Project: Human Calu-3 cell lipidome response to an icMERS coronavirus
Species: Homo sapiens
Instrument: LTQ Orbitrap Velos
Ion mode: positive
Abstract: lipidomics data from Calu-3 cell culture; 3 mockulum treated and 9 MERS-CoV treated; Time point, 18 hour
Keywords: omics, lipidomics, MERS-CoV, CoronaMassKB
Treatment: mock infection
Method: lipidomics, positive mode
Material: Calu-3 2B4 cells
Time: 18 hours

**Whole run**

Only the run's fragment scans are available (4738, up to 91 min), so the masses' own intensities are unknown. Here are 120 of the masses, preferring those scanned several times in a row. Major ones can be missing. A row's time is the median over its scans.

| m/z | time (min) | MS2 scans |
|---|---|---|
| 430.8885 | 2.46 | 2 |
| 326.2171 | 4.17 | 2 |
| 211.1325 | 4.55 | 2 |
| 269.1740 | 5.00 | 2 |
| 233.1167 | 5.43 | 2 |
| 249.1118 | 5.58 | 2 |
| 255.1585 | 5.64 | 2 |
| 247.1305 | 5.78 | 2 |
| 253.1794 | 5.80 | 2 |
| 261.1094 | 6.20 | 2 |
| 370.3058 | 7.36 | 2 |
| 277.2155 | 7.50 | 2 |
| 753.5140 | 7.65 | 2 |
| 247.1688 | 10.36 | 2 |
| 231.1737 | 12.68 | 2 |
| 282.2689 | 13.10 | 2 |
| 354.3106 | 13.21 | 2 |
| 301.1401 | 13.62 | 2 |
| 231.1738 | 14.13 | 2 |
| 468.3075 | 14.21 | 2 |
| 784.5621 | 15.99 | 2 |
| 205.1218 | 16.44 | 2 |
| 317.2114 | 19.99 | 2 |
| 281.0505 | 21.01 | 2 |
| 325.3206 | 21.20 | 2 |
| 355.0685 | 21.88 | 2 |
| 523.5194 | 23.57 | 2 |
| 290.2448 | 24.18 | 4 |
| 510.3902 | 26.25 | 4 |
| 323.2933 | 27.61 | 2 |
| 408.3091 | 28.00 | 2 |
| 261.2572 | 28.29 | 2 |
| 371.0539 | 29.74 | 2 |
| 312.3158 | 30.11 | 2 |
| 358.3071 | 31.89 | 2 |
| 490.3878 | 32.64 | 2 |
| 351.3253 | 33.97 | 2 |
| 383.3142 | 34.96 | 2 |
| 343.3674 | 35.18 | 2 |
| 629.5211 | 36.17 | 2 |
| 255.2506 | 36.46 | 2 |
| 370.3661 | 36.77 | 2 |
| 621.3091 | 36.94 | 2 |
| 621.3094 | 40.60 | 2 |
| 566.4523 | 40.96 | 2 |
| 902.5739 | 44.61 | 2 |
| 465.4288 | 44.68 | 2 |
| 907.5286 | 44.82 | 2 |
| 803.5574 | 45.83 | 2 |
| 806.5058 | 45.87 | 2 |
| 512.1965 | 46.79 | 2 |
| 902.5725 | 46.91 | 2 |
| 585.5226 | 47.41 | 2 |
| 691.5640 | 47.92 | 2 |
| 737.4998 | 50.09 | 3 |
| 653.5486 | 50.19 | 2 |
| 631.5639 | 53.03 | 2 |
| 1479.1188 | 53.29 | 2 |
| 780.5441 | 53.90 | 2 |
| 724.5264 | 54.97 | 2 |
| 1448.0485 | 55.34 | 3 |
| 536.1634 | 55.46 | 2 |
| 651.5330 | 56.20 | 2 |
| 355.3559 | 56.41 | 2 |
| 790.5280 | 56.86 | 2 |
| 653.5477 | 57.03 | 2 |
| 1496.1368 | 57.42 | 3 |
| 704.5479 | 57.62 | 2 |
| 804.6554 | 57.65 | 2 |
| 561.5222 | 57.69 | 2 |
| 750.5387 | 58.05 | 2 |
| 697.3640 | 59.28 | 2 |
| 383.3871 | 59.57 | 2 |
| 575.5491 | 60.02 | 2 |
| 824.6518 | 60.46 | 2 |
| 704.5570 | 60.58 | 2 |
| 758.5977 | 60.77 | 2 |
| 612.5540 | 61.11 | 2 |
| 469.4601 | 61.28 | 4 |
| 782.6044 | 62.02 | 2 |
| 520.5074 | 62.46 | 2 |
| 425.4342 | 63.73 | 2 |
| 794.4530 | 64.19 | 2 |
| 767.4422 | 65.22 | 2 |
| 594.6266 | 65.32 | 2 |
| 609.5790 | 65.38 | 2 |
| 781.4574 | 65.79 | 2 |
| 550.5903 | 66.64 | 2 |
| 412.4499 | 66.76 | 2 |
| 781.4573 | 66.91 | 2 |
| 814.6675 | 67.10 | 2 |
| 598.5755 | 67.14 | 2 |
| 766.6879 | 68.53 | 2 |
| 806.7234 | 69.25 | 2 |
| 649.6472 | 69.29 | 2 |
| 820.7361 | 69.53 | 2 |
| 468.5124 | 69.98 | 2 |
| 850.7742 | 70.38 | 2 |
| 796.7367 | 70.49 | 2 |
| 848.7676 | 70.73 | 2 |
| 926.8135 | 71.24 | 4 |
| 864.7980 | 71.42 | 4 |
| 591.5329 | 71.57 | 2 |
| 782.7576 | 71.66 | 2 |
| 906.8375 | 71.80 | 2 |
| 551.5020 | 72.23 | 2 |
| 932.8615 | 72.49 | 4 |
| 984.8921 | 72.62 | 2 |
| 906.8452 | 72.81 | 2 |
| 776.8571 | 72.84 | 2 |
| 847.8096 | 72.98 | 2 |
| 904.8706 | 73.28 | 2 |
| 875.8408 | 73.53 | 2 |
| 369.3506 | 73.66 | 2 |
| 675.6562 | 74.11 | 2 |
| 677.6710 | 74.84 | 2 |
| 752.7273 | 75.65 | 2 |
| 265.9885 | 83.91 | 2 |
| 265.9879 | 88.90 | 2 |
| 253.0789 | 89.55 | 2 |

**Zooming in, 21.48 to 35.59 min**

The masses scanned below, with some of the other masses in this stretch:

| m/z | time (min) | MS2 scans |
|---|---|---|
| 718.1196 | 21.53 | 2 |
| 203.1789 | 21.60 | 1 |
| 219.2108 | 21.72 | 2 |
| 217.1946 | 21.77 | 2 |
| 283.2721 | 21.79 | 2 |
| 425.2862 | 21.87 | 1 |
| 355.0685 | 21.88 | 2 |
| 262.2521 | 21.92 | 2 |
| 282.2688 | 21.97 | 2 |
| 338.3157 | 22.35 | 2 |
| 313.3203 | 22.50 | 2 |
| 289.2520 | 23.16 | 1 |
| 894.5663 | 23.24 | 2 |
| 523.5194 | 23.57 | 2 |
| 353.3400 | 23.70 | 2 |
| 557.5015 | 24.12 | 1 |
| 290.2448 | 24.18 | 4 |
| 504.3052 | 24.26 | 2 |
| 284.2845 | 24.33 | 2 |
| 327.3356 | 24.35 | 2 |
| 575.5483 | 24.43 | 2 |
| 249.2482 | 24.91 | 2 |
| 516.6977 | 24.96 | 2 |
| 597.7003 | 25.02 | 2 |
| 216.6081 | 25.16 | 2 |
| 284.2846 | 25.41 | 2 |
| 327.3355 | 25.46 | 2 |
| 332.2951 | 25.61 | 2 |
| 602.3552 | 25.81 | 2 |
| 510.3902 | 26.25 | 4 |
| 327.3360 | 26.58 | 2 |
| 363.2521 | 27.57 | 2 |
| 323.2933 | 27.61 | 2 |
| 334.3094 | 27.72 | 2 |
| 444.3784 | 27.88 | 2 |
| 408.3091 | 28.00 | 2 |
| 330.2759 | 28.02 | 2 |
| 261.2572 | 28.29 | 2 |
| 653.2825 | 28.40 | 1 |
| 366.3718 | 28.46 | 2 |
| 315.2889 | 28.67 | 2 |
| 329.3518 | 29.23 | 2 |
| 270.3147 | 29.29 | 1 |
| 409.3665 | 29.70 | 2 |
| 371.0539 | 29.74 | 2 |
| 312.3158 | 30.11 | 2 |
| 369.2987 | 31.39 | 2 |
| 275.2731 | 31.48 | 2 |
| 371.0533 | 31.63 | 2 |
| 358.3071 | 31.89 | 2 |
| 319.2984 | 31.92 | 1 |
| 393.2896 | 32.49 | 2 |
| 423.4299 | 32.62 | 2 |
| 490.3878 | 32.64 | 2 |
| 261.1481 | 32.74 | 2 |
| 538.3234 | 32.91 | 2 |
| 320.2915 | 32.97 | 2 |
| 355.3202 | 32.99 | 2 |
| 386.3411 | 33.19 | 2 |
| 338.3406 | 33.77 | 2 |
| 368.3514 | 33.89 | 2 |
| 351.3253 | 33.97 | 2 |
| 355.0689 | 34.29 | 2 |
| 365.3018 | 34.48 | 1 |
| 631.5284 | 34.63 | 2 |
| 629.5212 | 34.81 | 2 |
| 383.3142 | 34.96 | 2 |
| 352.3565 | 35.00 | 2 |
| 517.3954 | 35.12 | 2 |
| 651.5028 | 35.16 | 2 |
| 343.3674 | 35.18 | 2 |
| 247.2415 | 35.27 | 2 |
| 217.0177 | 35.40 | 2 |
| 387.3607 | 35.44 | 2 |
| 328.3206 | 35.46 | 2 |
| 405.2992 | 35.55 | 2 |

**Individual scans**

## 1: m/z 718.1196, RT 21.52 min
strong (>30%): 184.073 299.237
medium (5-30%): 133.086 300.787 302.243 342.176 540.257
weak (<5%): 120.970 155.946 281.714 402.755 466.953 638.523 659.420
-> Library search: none. Tentative formulas, best first: C27H32N3O16S2+, score 0.54. The first would be C27H31N3O16S2 as [M+H]+. Low-mass fragments fit 133.086 C6H13O3+. Often a marker: 133.086 (polyethylene glycol unit); isomers are possible.

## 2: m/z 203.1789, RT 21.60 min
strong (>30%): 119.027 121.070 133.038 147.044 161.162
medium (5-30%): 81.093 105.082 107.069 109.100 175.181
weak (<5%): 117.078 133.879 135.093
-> Composition C15H23+; not identified further. This scan alone may not settle the call. Some main peaks are unassigned, so the spectrum may be mixed.

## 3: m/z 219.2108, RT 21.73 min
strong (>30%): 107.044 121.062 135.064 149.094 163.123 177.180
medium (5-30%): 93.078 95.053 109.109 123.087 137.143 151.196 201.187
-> Composition C16H27+; not identified further. This scan alone may not settle the call. Some main peaks are unassigned, so the spectrum may be mixed.

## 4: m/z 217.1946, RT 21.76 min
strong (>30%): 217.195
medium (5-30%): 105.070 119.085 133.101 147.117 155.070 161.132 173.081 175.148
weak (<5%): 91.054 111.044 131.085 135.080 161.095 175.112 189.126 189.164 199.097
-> Composition C16H25+; not identified further.
Peaks: 91.054 = C7H7+; 105.070 = C8H9+; 119.085 = C9H11+ (loss of C7H14); 131.085 = C10H11+ (loss of C6H14); 133.101 = C10H13+ (loss of C6H12); 147.117 = C11H15+ (loss of C5H10); 161.132 = C12H17+ (loss of C4H8); 175.148 = C13H19+ (loss of C3H6); 189.164 = C14H21+ (loss of C2H4); 217.195 = precursor

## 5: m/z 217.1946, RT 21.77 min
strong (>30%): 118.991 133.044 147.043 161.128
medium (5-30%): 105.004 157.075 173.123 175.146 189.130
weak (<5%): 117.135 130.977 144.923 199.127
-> Composition C16H25+; not identified further. This scan alone may not settle the call. Some main peaks are unassigned, so the spectrum may be mixed.

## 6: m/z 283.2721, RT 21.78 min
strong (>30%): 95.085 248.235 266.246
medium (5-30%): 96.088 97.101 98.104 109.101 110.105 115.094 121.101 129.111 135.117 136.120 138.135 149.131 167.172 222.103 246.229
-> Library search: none. Formula: undetermined. Mass differences fit NH3 to 266.246, H2O + NH3 to 248.235. Low-mass fragments fit 97.101 C7H13+, 95.085 C7H11+.

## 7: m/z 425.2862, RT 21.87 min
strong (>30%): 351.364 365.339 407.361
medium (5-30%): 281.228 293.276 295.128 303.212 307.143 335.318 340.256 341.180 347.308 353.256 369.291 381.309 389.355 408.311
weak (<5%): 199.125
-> Best ion formula, uncertain: C22H42NaO6+. This ion alone may not settle the call. Some main peaks are unassigned, so the spectrum may be mixed.

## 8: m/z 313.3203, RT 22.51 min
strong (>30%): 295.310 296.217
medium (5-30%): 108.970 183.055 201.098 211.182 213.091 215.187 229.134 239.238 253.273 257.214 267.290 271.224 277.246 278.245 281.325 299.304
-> Best ion formula, uncertain: C19H41N2O+. Some main peaks are unassigned, so the spectrum may be mixed.

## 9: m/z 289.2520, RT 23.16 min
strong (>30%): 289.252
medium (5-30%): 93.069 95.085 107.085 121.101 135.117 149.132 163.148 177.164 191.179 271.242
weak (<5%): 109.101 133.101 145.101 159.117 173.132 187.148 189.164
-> Ion C20H33O+, likely [M+H]+ of C20H32O; structure open.
Peaks: 93.069 = C7H9+; 95.085 = C7H11+; 107.085 = C8H11+; 109.101 = C8H13+; 121.101 = C9H13+; 133.101 = C10H13+; 135.117 = C10H15+; 145.101 = C11H13+; 149.132 = C11H17+; 159.117 = C12H15+; 163.148 = C12H19+; 173.132 = C13H17+; 177.164 = C13H21+; 187.148 = C14H19+; 189.164 = C14H21+; 191.179 = C14H23+ (loss of C6H10O); 271.242 = C20H31+ (loss of H2O); 289.252 = precursor

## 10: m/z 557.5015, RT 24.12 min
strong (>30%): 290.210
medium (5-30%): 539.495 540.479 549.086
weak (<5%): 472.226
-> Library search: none. Tentative formulas, best first: C36H65N2O2+, score 0.87. Assuming C36H65N2O2+: fragments: 540.479 C36H62NO2+, 539.495 C36H63N2O+, 290.210 C18H28NO2+.

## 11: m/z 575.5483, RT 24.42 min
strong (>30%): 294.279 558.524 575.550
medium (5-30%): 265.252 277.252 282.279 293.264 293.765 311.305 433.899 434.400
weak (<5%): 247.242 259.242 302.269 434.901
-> Ion C37H71N2O2+, likely [M+H]+ of C37H70N2O2; structure open.
Peaks: 247.242 = C18H31+; 259.242 = C19H31+; 265.252 = C18H33O+; 277.252 = C19H33O+; 282.279 = C18H36NO+; 294.279 = C19H36NO+; 311.305 = C19H39N2O+; 434.400 = C28H52NO2+; 558.524 = C37H68NO2+ (loss of NH3); 575.550 = precursor
Structure candidates for C37H70N2O2 [M+H]+, most likely first: 0.09 CCCCCCCCC=CCCCCCCCC(=O)NCC(CCCCCCC=CCCCCCCCC)C(N)=O (in silico); 0.09 N-[[[(E)-octadec-9-enoyl]amino]methyl]octadec-9-enamide, CCCCCCCCC=CCCCCCCCC(=O)NCNC(=O)CCCCCCCC=CCCCCCCCC; 0.08 19-[[(Z)-octadec-9-enoyl]amino]nonadec-9-enamide, CCCCCCCCC=CCCCCCCCC(=O)NCCCCCCCCCC=CCCCCCCCC(N)=O; 0.74 none of these

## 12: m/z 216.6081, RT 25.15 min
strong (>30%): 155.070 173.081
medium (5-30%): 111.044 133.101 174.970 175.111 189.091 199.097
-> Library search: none. Formula: undetermined.

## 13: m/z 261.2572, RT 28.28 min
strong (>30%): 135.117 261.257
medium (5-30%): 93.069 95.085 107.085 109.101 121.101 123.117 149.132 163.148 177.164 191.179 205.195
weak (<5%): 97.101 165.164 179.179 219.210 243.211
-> Composition C19H33+; not identified further. Class: Unsaturated hydrocarbons.
Peaks: 93.069 = C7H9+; 95.085 = C7H11+; 97.101 = C7H13+; 107.085 = C8H11+; 109.101 = C8H13+; 121.101 = C9H13+; 123.117 = C9H15+; 135.117 = C10H15+; 149.132 = C11H17+; 163.148 = C12H19+ (loss of C7H14); 165.164 = C12H21+ (loss of C7H12); 177.164 = C13H21+ (loss of C6H12); 179.179 = C13H23+ (loss of C6H10); 191.179 = C14H23+ (loss of C5H10); 205.195 = C15H25+ (loss of C4H8); 219.210 = C16H27+ (loss of C3H6); 261.257 = precursor

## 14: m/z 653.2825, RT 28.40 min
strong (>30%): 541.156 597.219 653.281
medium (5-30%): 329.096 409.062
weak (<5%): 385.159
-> C36H40F3N2O6+ fits the precursor's mass; [M+H]+ of C36H39F3N2O6. Structure not assigned.
Peaks: 541.156 = C28H24F3N2O6+; 597.219 = C32H32F3N2O6+ (loss of C4H8); 653.281 = precursor

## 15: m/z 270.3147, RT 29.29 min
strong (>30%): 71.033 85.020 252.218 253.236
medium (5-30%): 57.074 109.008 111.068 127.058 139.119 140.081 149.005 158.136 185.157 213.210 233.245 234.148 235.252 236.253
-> Best ion formula, uncertain: C18H40N+. Some main peaks are unassigned, so the spectrum may be mixed.

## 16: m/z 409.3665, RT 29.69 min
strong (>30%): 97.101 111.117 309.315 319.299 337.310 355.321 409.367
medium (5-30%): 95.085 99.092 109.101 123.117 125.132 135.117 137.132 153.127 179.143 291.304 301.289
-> Composition C26H49O3+; not identified further.
Peaks: 95.085 = C7H11+; 97.101 = C7H13+; 109.101 = C8H13+; 111.117 = C8H15+; 123.117 = C9H15+; 125.132 = C9H17+; 135.117 = C10H15+; 137.132 = C10H17+; 153.127 = C10H17O+; 179.143 = C12H19O+; 291.304 = C21H39+; 309.315 = C21H41O+; 319.299 = C22H39O+ (loss of C4H10O2); 337.310 = C22H41O2+ (loss of C4H8O); 355.321 = C22H43O3+ (loss of C4H6); 409.367 = precursor

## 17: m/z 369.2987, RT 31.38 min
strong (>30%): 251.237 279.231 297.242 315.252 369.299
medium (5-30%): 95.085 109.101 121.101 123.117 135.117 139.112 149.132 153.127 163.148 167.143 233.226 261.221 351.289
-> Composition C22H41O4+; not identified further.
Peaks: 95.085 = C7H11+; 109.101 = C8H13+; 121.101 = C9H13+; 123.117 = C9H15+; 135.117 = C10H15+; 139.112 = C9H15O+; 149.132 = C11H17+; 153.127 = C10H17O+; 163.148 = C12H19+; 167.143 = C11H19O+; 233.226 = C17H29+; 251.237 = C17H31O+; 279.231 = C18H31O2+ (loss of C4H10O2); 297.242 = C18H33O3+ (loss of C4H8O); 315.252 = C18H35O4+ (loss of C4H6); 351.289 = C22H39O3+ (loss of H2O); 369.299 = precursor
Structure candidates, most likely first: 0.25 1,6-dioxacyclotetracosane-7,24-dione, O=C1CCCCCCCCCCCCCCCCC(=O)OCCCCO1 as [M+H]+; 0.04 O=C(O)CCCCCCCCCCCCCCCCC(=O)OCCCCO as [M+H-H2O]+ (in silico); 0.71 none of these

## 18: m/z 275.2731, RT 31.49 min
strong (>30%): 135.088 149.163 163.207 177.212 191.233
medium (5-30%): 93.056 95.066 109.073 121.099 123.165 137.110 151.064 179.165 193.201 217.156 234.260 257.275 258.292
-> Composition C20H35+; not identified further. This scan alone may not settle the call. Some main peaks are unassigned, so the spectrum may be mixed.

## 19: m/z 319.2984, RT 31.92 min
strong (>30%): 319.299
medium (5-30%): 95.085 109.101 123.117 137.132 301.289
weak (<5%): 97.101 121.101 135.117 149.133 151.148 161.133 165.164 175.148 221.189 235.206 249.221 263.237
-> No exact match. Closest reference: FA 18:2 ([M+H-H2O]+ 263.2369), shifted by +56.0626 (+C4H8). Ion formula C22H39O+. Likely change: C4H8 more (longer chain). Treat the relationship as a lead only.
Peaks: 95.085 = C7H11+; 97.101 = C7H13+; 109.101 = C8H13+; 121.101 = C9H13+; 123.117 = C9H15+; 135.117 = C10H15+; 137.132 = C10H17+; 149.133 = C11H17+; 151.148 = C11H19+; 161.133 = C12H17+; 165.164 = C12H21+; 175.148 = C13H19+; 235.206 = C16H27O+ (loss of C6H12); 263.237 = C18H31O+ (loss of C4H8); 301.289 = C22H37+ (loss of H2O); 319.299 = precursor

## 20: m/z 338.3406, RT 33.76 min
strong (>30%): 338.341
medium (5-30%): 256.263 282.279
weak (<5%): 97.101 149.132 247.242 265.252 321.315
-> Ion C22H44NO+, likely [M+H]+ of C22H43NO; structure open.
Peaks: 97.101 = C7H13+; 256.263 = C16H34NO+ (loss of C6H10); 265.252 = C18H33O+ (loss of C4H11N); 282.279 = C18H36NO+ (loss of C4H8); 338.341 = precursor

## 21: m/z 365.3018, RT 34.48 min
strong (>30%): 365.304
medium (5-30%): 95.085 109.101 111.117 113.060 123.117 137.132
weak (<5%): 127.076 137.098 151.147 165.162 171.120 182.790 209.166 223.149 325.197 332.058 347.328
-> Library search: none. Formula: undetermined. Low-mass fragments fit 137.132 C10H17+, 123.117 C9H15+, 113.060 C6H9O2+, 111.117 C8H15+, 109.101 C8H13+, 95.085 C7H11+.

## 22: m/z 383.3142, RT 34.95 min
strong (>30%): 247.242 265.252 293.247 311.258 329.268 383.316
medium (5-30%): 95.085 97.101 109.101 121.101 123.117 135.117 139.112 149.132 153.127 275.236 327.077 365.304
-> Composition C23H43O4+; not identified further.
Peaks: 95.085 = C7H11+; 97.101 = C7H13+; 109.101 = C8H13+; 121.101 = C9H13+; 123.117 = C9H15+; 135.117 = C10H15+; 139.112 = C9H15O+; 149.132 = C11H17+; 153.127 = C10H17O+; 247.242 = C18H31+; 265.252 = C18H33O+; 293.247 = C19H33O2+ (loss of C4H10O2); 311.258 = C19H35O3+ (loss of C4H8O); 329.268 = C19H37O4+ (loss of C4H6); 365.304 = C23H41O3+ (loss of H2O); 383.316 = precursor

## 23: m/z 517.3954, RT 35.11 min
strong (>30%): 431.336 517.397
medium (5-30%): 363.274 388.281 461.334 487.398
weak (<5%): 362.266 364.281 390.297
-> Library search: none. Tentative formulas, best first: C26H53N4O6+, score 0.27.

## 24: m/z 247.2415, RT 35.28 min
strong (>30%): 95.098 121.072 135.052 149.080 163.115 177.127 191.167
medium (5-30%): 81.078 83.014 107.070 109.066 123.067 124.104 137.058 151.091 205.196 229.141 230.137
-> Composition C18H31+; not identified further. This scan alone may not settle the call. Some main peaks are unassigned, so the spectrum may be mixed.

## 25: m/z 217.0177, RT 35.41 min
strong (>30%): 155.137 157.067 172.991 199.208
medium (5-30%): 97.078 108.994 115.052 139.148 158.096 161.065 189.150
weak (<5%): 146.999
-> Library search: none. Formula: undetermined.

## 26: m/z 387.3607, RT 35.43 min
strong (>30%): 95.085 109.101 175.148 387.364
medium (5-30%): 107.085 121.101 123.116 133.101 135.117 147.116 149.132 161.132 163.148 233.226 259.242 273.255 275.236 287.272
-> Ion C27H47O+, likely [M+H]+ of C27H46O; structure open. Class: Steroids and steroid derivatives.
Peaks: 95.085 = C7H11+; 107.085 = C8H11+; 109.101 = C8H13+; 121.101 = C9H13+; 123.116 = C9H15+; 133.101 = C10H13+; 135.117 = C10H15+; 147.116 = C11H15+; 149.132 = C11H17+; 161.132 = C12H17+; 163.148 = C12H19+; 175.148 = C13H19+; 233.226 = C17H29+; 259.242 = C19H31+; 275.236 = C19H31O+; 287.272 = C21H35+; 387.364 = precursor
Structure candidates for C27H46O [M+H]+, most likely first: 0.11 CC(C)CCCC(C)C1CCC2C3CCC4CC(O)CCC4(C)C3=CCC12C; 0.89 none of these

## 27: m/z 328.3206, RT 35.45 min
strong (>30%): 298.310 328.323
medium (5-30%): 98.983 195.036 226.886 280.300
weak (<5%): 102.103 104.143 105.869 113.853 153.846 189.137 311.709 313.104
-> Best ion formula, uncertain: C20H42NO2+.
Peaks: 280.300 = C19H38N+ (loss of CH4O2); 298.310 = C19H40NO+ (loss of CH2O); 328.323 = precursor

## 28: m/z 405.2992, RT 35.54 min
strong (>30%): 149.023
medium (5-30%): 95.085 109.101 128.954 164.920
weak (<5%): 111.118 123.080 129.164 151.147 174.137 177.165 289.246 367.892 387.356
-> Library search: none. Tentative formulas, best first: C25H41O4+, score 0.47. Low-mass fragments fit 109.101 C8H13+, 95.085 C7H11+.

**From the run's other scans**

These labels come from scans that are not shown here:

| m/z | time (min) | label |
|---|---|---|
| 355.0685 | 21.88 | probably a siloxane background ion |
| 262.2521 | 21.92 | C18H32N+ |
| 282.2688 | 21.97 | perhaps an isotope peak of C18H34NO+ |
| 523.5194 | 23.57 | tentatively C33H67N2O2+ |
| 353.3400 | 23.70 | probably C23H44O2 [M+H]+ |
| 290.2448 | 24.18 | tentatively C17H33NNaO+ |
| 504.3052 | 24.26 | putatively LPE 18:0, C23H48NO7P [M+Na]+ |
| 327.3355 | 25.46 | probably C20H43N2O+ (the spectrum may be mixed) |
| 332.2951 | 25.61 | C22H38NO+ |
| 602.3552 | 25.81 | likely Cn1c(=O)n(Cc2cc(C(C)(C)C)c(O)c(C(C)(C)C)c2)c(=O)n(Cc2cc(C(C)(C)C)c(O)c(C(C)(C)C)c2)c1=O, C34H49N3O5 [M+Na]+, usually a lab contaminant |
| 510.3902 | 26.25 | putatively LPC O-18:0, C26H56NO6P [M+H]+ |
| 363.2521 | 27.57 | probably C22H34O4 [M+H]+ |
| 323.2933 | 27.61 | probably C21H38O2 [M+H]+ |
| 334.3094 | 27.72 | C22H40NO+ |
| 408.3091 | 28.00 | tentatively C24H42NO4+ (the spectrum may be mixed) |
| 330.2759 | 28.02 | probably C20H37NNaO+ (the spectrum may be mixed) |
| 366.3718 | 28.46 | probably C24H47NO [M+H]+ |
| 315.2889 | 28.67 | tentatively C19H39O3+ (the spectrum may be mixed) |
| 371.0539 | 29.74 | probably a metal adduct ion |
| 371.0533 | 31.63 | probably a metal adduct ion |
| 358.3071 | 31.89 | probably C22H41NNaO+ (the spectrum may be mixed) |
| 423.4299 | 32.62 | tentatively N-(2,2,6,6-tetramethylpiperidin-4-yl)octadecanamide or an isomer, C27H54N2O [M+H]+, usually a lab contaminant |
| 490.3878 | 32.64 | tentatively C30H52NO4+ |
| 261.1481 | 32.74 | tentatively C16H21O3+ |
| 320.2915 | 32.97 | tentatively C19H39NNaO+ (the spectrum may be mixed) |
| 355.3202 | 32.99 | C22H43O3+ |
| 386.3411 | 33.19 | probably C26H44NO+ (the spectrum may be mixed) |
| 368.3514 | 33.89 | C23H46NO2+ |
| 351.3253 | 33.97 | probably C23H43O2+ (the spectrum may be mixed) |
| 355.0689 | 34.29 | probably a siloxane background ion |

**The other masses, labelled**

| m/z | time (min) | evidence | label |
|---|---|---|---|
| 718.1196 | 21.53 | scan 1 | unlabelled |
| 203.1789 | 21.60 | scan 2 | probably C15H23+ (the spectrum may be mixed) |
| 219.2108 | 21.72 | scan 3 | probably C16H27+ (the spectrum may be mixed) |
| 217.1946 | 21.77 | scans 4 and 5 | C16H25+ |
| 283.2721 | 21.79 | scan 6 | unlabelled |
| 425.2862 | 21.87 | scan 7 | tentatively C22H42NaO6+ (the spectrum may be mixed) |
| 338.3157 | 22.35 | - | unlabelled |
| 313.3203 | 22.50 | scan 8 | tentatively C19H41N2O+ (the spectrum may be mixed) |
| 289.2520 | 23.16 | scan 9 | probably C20H32O [M+H]+ |
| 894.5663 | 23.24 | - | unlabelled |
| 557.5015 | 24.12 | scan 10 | unlabelled |
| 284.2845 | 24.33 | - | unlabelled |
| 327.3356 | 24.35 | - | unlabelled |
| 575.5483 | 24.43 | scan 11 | probably C37H70N2O2 [M+H]+ |
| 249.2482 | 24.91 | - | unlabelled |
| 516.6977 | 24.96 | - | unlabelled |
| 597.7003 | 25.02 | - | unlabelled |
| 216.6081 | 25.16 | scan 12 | unlabelled |
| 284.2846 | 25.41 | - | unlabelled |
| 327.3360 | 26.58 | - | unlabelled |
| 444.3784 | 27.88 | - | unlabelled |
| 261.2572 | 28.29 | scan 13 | C19H33+ |
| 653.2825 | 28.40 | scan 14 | probably C36H39F3N2O6 [M+H]+ |
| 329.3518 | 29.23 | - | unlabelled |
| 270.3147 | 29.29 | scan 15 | tentatively C18H40N+ (the spectrum may be mixed) |
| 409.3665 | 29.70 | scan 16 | C26H49O3+ |
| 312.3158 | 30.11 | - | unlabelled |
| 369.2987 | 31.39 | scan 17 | C22H41O4+ |
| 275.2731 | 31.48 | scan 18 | probably C20H35+ (the spectrum may be mixed) |
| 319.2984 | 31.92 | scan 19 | C22H39O+ |
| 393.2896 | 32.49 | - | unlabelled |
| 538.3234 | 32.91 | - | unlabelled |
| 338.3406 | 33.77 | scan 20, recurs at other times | probably C22H43NO [M+H]+ (perhaps background, or a peak's tail) |
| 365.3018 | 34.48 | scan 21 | unlabelled |
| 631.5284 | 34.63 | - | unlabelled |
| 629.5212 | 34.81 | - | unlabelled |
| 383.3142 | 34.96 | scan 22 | C23H43O4+ |
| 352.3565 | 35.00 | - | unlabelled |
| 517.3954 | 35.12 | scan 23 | unlabelled |
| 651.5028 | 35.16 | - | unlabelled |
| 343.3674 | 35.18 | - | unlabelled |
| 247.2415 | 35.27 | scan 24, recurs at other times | probably C18H31+ (the spectrum may be mixed) (perhaps background, or a peak's tail) |
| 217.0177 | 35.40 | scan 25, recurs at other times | unlabelled (perhaps background, or a peak's tail) |
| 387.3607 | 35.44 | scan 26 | probably C27H46O [M+H]+ |
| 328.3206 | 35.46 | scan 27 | tentatively C20H42NO2+ |
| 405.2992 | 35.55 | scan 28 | unlabelled |